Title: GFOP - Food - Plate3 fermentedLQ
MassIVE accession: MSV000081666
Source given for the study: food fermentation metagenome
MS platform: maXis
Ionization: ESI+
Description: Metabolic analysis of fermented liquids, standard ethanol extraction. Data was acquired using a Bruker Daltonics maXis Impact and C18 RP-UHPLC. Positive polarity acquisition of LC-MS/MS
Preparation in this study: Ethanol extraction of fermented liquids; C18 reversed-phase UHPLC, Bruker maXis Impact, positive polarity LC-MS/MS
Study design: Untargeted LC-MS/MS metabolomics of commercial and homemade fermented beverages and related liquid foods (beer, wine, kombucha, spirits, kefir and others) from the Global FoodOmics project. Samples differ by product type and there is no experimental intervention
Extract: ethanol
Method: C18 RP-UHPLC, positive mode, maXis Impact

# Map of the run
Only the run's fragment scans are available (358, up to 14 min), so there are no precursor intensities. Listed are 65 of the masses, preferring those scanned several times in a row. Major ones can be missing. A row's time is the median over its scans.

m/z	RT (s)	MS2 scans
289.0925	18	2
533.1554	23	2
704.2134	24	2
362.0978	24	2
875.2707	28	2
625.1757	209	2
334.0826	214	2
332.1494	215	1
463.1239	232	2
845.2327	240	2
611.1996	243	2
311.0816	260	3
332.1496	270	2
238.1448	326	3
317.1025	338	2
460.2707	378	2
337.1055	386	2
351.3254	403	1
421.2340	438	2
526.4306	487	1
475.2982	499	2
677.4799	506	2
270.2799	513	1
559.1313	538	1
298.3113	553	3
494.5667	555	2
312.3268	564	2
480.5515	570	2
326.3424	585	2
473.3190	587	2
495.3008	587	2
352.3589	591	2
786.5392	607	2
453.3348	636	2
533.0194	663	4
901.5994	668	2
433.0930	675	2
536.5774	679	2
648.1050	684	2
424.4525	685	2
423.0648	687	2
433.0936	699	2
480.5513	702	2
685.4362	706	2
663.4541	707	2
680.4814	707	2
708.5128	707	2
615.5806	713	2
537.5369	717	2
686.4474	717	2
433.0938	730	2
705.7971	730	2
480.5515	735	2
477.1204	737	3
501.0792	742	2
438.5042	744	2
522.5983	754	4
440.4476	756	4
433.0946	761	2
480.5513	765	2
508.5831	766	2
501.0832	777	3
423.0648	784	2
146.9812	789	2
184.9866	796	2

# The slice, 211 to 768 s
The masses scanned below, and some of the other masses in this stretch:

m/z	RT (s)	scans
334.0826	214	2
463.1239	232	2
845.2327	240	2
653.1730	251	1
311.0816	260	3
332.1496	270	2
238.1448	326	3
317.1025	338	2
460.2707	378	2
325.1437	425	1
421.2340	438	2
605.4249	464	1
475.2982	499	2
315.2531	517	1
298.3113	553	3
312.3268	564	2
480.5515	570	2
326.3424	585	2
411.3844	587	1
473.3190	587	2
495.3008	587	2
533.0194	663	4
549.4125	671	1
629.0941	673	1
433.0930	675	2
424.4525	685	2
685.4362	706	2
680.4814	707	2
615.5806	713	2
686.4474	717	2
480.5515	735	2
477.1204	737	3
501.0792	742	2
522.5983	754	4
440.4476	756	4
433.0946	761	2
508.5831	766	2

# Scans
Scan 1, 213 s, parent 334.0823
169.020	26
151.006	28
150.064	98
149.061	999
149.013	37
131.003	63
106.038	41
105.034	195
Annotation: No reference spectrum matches. Formula: undetermined.

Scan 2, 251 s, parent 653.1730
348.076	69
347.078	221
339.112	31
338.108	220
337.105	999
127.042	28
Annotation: [M+H]+ of C29H32O17; a weak lead is COc1cc(-c2oc3c(OC)c(O)cc(O)c3c(=O)c2OC2OC(COC(=O)CC(C)(O)CC(=O)O)C(O)C(O)C2O)ccc1O or something close to it. Confidence 0.52.
Annotated peaks:
m/z 347.078 C17H15O8+
Ranked candidates for C29H32O17 [M+H]+:
COc1cc(-c2oc3c(OC)c(O)cc(O)c3c(=O)c2OC2OC(COC(=O)CC(C)(O)CC(=O)O)C(O)C(O)C2O)ccc1O (0.06)
COc1cc(-c2oc3cc(O)cc(O)c3c(=O)c2OC2OC(COC(=O)CC(C)(O)CC(=O)O)C(O)C(O)C2O)cc(OC)c1O (in silico) (0.04)
something else (0.90)

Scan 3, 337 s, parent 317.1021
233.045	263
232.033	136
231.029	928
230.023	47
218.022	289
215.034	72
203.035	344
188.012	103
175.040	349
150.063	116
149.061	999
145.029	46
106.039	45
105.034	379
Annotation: [M+H]+ of C17H16O6; a weak lead is Byakangelicol, COc1c2ccoc2c(OCC2OC2(C)C)c2oc(=O)ccc12 or something close to it. Confidence 0.52.
Annotated peaks:
m/z 105.034 C7H5O+
m/z 145.029 C9H5O2+ (C8H12O4 lost)
m/z 149.061 C9H9O2+ (C8H8O4 lost)
m/z 175.040 C10H7O3+ (C7H10O3 lost)
m/z 203.035 C11H7O4+ (C6H10O2 lost)
m/z 231.029 C12H7O5+ (C5H10O lost)
m/z 233.045 C12H9O5+ (C5H8O lost)
Ranked candidates for C17H16O6 [M+H]+:
Byakangelicol, COc1c2ccoc2c(OCC2OC2(C)C)c2oc(=O)ccc12 (0.26)
C=C(C)C(O)COc1c2occc2c(OC)c2ccc(=O)oc12 (0.22)
something else (0.52)

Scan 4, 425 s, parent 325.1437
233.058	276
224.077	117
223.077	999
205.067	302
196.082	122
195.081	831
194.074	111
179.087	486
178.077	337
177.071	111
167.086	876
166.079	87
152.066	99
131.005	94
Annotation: Ion C20H21O4+, likely [M+H]+ of C20H20O4; structure open. Confidence 0.86.
Annotated peaks:
m/z 167.086 C13H11+ (C7H10O4 lost)
m/z 177.071 C14H9+ (C6H12O4 lost)
m/z 179.087 C14H11+ (C6H10O4 lost)
m/z 195.081 C14H11O+ (C6H10O3 lost)
m/z 205.067 C15H9O+ (C5H12O3 lost)
m/z 223.077 C15H11O2+ (C5H10O2 lost)
Ranked candidates for C20H20O4 [M+H]+:
diethyl (E)-2,3-diphenylbut-2-enedioate, CCOC(=O)C(=C(C(=O)OCC)c1ccccc1)c1ccccc1 (0.34)
something else (0.66)

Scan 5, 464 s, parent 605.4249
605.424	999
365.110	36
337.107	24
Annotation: Composition C30H62NaO10+; not identified further. This ion alone may not settle the call.

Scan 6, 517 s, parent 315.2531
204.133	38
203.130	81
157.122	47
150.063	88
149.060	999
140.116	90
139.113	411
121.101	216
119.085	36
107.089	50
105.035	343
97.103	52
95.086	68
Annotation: Likely Dibutyl sebacate, CCCCOC(=O)CCCCCCCCC(=O)OCCCC (C18H34O4, [M+H]+).

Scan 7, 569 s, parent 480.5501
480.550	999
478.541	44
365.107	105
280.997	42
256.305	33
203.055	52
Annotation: Ion formula probably C33H70N+.

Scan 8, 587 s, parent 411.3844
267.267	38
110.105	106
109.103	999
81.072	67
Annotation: Composition C26H51O3+; not identified further. Confidence 0.97. Class: Fatty Acyls. A better scan would help confirm this.
Annotated peaks:
m/z 81.072 C6H9+
m/z 109.103 C8H13+

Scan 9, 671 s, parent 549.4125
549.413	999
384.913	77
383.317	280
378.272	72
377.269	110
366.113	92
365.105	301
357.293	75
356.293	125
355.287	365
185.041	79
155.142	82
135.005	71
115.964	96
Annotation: Ion formula probably C31H58NaO6+.

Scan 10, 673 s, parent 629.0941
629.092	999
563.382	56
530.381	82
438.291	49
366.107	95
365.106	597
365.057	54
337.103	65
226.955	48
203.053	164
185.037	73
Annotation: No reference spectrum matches. Candidate ion formulas, none certain: C24H25N2O16S+, score 0.09.

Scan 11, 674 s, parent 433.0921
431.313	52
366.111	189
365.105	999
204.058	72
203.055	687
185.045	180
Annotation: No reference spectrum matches. Candidate ion formulas, none certain: C16H21N2O10S+, score 0.09.

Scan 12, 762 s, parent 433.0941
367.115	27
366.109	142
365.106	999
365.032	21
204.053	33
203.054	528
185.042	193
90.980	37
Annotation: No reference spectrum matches. Candidate ion formulas, none certain: C16H21N2O10S+, score 0.11.

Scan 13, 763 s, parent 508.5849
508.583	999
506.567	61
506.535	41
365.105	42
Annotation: Ion formula probably C35H74N+. A better scan would help confirm this.

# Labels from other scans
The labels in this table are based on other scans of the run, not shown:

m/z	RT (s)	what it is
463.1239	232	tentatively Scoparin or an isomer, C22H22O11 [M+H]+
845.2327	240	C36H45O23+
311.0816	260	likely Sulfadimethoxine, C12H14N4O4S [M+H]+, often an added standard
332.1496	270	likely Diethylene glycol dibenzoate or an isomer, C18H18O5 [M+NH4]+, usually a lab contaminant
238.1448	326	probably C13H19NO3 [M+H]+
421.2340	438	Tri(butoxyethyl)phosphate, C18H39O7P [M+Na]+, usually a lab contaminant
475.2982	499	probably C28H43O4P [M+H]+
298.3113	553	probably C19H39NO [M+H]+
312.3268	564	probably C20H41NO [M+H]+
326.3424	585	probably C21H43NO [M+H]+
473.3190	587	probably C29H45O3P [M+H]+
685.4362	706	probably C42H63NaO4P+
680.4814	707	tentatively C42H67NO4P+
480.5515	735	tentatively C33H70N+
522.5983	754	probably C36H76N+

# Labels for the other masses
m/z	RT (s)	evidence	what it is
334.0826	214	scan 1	unlabelled
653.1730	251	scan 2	tentatively COc1cc(-c2oc3c(OC)c(O)cc(O)c3c(=O)c2OC2OC(COC(=O)CC(C)(O)CC(=O)O)C(O)C(O)C2O)ccc1O or an isomer, C29H32O17 [M+H]+
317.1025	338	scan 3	tentatively Byakangelicol or an isomer, C17H16O6 [M+H]+
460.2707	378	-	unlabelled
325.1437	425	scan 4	probably C20H20O4 [M+H]+
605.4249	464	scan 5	probably C30H62NaO10+
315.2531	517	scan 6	likely Dibutyl sebacate, C18H34O4 [M+H]+, usually a lab contaminant
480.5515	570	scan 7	tentatively C33H70N+
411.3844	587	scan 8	probably C26H51O3+
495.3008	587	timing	probably [M+Na]+ of the molecule that gives 473.3190 (C29H45O3P)
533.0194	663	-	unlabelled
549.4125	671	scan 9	tentatively C31H58NaO6+
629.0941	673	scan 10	unlabelled
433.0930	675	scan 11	unlabelled
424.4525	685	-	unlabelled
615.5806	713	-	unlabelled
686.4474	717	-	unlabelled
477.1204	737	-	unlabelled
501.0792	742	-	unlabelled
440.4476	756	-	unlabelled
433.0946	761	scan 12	unlabelled
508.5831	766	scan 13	tentatively C35H74N+

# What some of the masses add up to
- At 587 s, 2 masses probably come from one molecule, C29H45O3P: 473.3190 [M+H]+ and 495.3008 [M+Na]+.